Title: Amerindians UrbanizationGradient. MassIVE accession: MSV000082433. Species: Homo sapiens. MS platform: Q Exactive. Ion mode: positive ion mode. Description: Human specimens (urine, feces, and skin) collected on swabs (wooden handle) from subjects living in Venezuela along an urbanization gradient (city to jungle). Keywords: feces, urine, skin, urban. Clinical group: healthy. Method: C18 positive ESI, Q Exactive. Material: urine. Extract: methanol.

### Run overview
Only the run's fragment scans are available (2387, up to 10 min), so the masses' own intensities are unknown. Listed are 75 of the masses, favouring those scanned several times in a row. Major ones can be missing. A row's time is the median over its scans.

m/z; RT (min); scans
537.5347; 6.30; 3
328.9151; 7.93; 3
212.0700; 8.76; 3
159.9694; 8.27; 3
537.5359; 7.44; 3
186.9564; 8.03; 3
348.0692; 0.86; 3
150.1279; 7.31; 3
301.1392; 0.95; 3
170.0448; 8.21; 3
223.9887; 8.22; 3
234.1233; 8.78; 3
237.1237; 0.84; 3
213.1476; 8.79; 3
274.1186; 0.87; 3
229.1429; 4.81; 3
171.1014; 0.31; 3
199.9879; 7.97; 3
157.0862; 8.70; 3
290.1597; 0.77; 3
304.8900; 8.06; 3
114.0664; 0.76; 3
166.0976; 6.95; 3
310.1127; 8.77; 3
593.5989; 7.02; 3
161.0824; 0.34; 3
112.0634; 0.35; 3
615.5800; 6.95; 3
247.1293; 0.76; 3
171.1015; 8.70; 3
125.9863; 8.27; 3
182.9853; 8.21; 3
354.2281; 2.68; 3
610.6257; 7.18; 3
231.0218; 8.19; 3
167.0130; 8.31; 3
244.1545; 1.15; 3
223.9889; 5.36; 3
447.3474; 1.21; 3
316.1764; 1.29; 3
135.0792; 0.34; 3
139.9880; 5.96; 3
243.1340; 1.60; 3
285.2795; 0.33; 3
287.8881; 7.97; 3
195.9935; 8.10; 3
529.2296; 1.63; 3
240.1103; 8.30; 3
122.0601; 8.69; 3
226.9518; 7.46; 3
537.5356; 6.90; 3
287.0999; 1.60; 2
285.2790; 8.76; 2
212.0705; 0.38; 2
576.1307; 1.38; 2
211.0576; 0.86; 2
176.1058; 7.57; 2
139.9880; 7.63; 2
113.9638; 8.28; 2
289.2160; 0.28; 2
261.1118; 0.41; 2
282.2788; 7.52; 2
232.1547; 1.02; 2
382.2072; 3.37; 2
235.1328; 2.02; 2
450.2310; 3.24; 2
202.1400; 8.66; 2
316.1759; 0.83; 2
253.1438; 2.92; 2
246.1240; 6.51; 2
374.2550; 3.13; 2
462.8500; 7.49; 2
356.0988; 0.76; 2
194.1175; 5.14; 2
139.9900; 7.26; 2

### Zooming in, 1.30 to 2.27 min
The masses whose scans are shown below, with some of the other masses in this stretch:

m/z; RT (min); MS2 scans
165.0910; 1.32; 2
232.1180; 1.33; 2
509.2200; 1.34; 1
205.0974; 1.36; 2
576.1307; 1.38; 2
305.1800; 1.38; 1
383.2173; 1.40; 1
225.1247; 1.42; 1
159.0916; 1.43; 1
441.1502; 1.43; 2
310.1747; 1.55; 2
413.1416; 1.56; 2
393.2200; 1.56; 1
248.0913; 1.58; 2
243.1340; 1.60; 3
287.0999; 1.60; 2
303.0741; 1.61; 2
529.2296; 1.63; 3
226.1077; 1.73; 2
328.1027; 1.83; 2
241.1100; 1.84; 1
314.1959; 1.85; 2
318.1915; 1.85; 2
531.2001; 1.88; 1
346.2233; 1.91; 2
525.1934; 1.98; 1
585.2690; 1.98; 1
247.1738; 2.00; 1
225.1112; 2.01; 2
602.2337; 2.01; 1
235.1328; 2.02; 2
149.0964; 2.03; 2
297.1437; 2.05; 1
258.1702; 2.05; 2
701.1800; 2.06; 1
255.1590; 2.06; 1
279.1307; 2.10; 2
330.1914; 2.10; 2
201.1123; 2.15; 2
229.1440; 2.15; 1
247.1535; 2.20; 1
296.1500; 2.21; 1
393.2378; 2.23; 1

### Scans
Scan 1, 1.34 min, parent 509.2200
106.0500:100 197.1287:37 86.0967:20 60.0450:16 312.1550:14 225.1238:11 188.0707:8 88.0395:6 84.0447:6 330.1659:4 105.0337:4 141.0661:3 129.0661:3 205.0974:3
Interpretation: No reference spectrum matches. No confident formula. Fragments with one fitting formula: 106.0500 C3H8NO3+, 88.0395 C3H6NO2+, 86.0967 C5H12N+, 84.0447 C4H6NO+, 60.0450 C2H6NO+. Possible markers: 86.0967 (leucine or isoleucine immonium).

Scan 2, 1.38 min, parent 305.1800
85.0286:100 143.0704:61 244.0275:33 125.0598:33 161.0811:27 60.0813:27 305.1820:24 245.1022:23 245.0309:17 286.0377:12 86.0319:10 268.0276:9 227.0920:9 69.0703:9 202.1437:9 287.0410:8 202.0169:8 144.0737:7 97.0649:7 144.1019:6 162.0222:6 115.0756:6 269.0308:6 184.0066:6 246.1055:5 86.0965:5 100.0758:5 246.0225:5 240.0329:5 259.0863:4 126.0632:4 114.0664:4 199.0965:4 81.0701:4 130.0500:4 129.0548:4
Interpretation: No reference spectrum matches. No confident formula. Fragments with one fitting formula: 143.0704 C7H11O3+, 115.0756 C6H11O2+, 97.0649 C6H9O+, 86.0965 C5H12N+, 85.0286 C4H5O2+, 69.0703 C5H9+, 60.0813 C3H10N+. Possible markers: 85.0286 (the acylcarnitine marker).

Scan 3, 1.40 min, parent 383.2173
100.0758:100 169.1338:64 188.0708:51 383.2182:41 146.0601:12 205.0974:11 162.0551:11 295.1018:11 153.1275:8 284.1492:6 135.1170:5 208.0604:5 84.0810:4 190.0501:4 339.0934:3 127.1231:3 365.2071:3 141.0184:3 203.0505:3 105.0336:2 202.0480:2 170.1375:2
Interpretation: Tentative composition C19H31N2O6+.
Annotated peaks:
m/z 383.2182 C19H31N2O6+ (precursor)
m/z 284.1492 C14H22NO5+ (C5H9NO lost)
m/z 208.0604 C10H10NO4+ (C9H21NO2 lost)
m/z 205.0974 C11H13N2O2+ (C8H18O4 lost)
m/z 188.0708 C11H10NO2+
m/z 169.1338 C9H17N2O+
m/z 162.0551 C9H8NO2+
m/z 153.1275 C10H17O+
m/z 146.0601 C9H8NO+
m/z 135.1170 C10H15+
m/z 100.0758 C5H10NO+
m/z 84.0810 C5H10N+

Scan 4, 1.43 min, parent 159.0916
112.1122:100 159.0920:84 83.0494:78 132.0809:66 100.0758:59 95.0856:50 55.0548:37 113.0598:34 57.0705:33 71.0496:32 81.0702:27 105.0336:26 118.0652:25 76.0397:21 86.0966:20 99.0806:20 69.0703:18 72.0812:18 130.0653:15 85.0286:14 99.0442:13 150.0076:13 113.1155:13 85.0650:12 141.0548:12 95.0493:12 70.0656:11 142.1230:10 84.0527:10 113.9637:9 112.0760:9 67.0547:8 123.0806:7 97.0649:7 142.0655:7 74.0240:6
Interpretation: Composition C10H11N2+; not identified further. A better scan would help confirm this. Some main peaks are unassigned, so the spectrum may be mixed.

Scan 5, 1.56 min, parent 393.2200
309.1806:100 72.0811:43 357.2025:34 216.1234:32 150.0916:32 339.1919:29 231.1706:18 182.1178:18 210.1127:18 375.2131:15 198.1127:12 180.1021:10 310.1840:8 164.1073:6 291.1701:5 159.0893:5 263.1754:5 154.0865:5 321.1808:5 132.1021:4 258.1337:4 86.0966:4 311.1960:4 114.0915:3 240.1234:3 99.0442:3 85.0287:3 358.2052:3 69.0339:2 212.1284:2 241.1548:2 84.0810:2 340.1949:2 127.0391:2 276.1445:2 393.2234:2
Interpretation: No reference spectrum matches. No confident formula. Fragments with one fitting formula: 164.1073 C10H14NO+, 150.0916 C9H12NO+, 72.0811 C4H10N+.

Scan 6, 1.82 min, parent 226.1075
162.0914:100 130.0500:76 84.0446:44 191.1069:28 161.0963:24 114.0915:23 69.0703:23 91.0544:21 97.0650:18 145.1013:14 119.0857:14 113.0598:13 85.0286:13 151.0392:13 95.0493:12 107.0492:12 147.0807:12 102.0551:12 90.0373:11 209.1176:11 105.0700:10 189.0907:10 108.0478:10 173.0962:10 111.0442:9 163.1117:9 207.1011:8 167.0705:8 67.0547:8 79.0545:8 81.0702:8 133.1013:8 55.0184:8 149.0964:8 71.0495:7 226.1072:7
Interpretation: Tentative composition C11H16NO4+.
Annotated peaks:
m/z 226.1072 C11H16NO4+ (precursor)
m/z 167.0705 C9H11O3+ (C2H5NO lost)
m/z 162.0914 C10H12NO+ (CH2O2 + H2O lost)
m/z 151.0392 C8H7O3+ (C3H9NO lost)
m/z 149.0964 C10H13O+ (CH3NO3 lost)
m/z 147.0807 C10H11O+ (CH5NO3 lost)
m/z 133.1013 C10H13+ (CH3NO4 lost)
m/z 130.0500 C5H8NO3+ (C6H8O lost)
m/z 119.0857 C9H11+ (C2H5NO4 lost)
m/z 114.0915 C6H12NO+ (C5H4O3 lost)
m/z 113.0598 C6H9O2+ (C5H7NO2 lost)
m/z 111.0442 C6H7O2+ (C5H9NO2 lost)
m/z 107.0492 C7H7O+ (C4H9NO3 lost)
m/z 105.0700 C8H9+ (C3H7NO4 lost)
m/z 102.0551 C4H8NO2+ (C7H8O2 lost)
m/z 97.0650 C6H9O+ (C5H7NO3 lost)
m/z 95.0493 C6H7O+ (C5H9NO3 lost)
m/z 91.0544 C7H7+ (C4H9NO4 lost)
m/z 85.0286 C4H5O2+ (C7H11NO2 lost)
m/z 84.0446 C4H6NO+ (C7H10O3 lost)
m/z 81.0702 C6H9+ (C5H7NO4 lost)
m/z 79.0545 C6H7+ (C5H9NO4 lost)
m/z 71.0495 C4H7O+ (C7H9NO3 lost)
m/z 69.0703 C5H9+ (C6H7NO4 lost)
m/z 67.0547 C5H7+ (C6H9NO4 lost)
m/z 55.0184 C3H3O+ (C8H13NO3 lost)

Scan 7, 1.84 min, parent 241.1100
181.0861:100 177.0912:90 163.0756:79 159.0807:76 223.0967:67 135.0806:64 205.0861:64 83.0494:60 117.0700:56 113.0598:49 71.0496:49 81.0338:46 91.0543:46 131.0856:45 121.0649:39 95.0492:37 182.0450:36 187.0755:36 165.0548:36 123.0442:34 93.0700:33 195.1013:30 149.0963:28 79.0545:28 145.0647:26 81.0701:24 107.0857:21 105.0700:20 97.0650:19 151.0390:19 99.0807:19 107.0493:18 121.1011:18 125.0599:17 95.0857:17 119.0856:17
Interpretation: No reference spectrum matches. No confident formula. Fragments with one fitting formula: 135.0806 C9H11O+, 131.0856 C10H11+, 121.1011 C9H13+, 121.0649 C8H9O+, 119.0856 C9H11+, 117.0700 C9H9+, 107.0857 C8H11+, 107.0493 C7H7O+, 105.0700 C8H9+, 99.0807 C6H11O+, 97.0650 C6H9O+, 95.0857 C7H11+, 95.0492 C6H7O+, 93.0700 C7H9+, 91.0543 C7H7+, 83.0494 C5H7O+, 81.0701 C6H9+, 81.0338 C5H5O+, 79.0545 C6H7+, 71.0496 C4H7O+. Possible markers: 91.0543 (benzyl or tropylium).

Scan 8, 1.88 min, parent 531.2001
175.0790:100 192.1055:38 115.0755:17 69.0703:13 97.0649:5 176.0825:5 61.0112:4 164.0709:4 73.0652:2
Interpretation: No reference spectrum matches. No confident formula. Fragments with one fitting formula: 115.0755 C6H11O2+, 97.0649 C6H9O+, 69.0703 C5H9+.

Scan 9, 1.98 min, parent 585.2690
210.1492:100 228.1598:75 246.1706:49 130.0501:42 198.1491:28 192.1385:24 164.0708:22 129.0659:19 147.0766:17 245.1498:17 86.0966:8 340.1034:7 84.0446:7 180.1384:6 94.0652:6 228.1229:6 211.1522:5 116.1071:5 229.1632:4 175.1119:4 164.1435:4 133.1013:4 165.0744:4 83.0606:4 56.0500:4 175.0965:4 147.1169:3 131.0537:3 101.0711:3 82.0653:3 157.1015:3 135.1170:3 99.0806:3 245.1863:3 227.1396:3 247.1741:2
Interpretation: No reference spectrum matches. No confident formula. Fragments with one fitting formula: 147.0766 C5H11N2O3+, 130.0501 C5H8NO3+, 129.0659 C5H9N2O2+, 94.0652 C6H8N+, 86.0966 C5H12N+, 84.0446 C4H6NO+.

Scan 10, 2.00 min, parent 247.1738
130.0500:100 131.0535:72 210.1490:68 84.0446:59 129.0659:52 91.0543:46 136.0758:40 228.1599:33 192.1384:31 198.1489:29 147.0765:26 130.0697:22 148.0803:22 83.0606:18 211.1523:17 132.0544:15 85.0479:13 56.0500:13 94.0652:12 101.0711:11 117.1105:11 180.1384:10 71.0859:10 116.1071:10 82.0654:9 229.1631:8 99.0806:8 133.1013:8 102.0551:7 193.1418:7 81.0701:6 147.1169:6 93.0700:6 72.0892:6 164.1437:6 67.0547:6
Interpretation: Tentative composition C12H24NO4+. The selected precursor is its M+1 isotope peak.

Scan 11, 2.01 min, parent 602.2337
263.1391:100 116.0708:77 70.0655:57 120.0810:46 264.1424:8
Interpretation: Tentative composition C29H36N3O11+.
Annotated peaks:
m/z 263.1391 C14H19N2O3+
m/z 120.0810 C8H10N+
m/z 116.0708 C5H10NO2+
m/z 70.0655 C4H8N+

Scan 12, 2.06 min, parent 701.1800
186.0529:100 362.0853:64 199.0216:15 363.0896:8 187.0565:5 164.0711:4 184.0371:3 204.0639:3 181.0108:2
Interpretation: Tentative composition C30H34N2NaO16+. Likely class: Organooxygen compounds.
Annotated peaks:
m/z 362.0853 C15H17NNaO8+
m/z 199.0216 C6H8NaO6+
m/z 186.0529 C9H9NNaO2+

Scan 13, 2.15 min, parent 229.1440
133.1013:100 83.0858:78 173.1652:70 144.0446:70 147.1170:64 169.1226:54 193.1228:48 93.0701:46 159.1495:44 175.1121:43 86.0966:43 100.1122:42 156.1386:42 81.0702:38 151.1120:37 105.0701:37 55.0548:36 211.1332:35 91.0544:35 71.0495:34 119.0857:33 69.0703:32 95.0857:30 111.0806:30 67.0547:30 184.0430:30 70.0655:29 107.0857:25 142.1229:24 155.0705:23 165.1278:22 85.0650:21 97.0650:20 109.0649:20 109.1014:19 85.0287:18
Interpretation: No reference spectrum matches. No confident formula. Losses from the precursor: 2 H2O to 193.1228, 3 H2O to 175.1121, C2H4O2 to 169.1226, C6H10O4 to 83.0858. Fragments with one fitting formula: 169.1226 C10H17O2+, 165.1278 C11H17O+, 159.1495 C8H19N2O+, 156.1386 C9H18NO+, 155.0705 C8H11O3+, 151.1120 C10H15O+, 111.0806 C7H11O+, 109.1014 C8H13+, 109.0649 C7H9O+, 107.0857 C8H11+, 100.1122 C6H14N+, 97.0650 C6H9O+, 95.0857 C7H11+, 93.0701 C7H9+, 86.0966 C5H12N+, 85.0650 C5H9O+, 85.0287 C4H5O2+, 83.0858 C6H11+, 81.0702 C6H9+, 71.0495 C4H7O+, 70.0655 C4H8N+, 69.0703 C5H9+, 67.0547 C5H7+, 55.0548 C4H7+. Possible markers: 86.0966 (leucine or isoleucine immonium), 70.0655 (proline immonium).

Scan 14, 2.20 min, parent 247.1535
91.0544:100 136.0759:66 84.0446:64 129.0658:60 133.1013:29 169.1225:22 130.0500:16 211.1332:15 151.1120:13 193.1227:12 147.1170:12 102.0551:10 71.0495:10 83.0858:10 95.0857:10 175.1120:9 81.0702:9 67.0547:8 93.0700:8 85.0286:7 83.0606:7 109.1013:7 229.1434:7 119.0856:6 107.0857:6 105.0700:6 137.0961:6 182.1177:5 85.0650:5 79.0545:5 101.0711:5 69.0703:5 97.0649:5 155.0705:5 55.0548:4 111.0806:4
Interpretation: Composition C12H23O5+; not identified further. Some main peaks are unassigned, so the spectrum may be mixed.

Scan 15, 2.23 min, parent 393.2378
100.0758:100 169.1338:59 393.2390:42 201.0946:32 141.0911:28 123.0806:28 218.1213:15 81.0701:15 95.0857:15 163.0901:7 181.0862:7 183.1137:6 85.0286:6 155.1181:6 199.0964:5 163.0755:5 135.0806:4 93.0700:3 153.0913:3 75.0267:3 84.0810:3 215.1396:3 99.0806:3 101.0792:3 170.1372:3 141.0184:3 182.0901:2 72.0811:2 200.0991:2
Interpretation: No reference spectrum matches. No confident formula. Fragments with one fitting formula: 100.0758 C5H10NO+, 95.0857 C7H11+, 85.0286 C4H5O2+, 81.0701 C6H9+.

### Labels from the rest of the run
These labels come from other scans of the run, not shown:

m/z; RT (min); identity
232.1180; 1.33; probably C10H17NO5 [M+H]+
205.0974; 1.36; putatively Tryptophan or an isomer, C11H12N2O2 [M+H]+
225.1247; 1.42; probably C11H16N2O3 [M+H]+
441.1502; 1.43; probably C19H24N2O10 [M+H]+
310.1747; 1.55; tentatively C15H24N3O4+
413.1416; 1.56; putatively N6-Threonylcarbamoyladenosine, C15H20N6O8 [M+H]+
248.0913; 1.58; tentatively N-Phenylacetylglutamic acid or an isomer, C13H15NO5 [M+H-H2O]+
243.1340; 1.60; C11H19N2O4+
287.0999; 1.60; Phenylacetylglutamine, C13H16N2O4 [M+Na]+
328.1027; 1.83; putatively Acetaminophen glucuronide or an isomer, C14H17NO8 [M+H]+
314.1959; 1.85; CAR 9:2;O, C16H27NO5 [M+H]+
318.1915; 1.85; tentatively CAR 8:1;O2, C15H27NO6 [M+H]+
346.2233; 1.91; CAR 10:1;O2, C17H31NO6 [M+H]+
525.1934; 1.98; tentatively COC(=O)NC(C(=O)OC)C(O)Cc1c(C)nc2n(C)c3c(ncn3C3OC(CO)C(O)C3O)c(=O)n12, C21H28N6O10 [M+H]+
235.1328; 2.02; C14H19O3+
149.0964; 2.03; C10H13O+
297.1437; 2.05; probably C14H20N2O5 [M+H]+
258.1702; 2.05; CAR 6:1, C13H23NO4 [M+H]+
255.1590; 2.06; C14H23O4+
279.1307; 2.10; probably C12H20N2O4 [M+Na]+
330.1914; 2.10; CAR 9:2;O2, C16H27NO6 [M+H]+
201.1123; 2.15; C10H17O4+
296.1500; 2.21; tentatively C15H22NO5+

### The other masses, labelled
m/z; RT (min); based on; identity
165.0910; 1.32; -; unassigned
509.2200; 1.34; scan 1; unassigned
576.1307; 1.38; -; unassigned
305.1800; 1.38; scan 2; unassigned
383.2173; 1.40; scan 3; tentatively C19H31N2O6+
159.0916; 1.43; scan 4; probably C10H11N2+ (the spectrum may be mixed)
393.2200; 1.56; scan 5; unassigned
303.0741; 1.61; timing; probably [M+K]+ of the molecule that gives 287.0999 (Phenylacetylglutamine)
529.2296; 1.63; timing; probably [2M+H]+ of the molecule that gives 287.0999 (Phenylacetylglutamine)
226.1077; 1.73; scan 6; tentatively C11H16NO4+
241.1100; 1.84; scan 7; unassigned
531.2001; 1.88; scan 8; unassigned
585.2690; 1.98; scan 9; unassigned
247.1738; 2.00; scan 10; perhaps an isotope peak of C12H24NO4+
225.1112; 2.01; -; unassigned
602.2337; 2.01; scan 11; tentatively C29H36N3O11+
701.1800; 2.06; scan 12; tentatively C30H34N2NaO16+
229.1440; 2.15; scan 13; unassigned
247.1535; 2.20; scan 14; probably C12H23O5+ (the spectrum may be mixed)
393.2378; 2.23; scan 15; unassigned

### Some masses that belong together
- At 1.60 min, 3 masses probably come from one molecule, Phenylacetylglutamine (C13H16N2O4): 287.0999 [M+Na]+, 303.0741 [M+K]+ and 529.2296 [2M+H]+.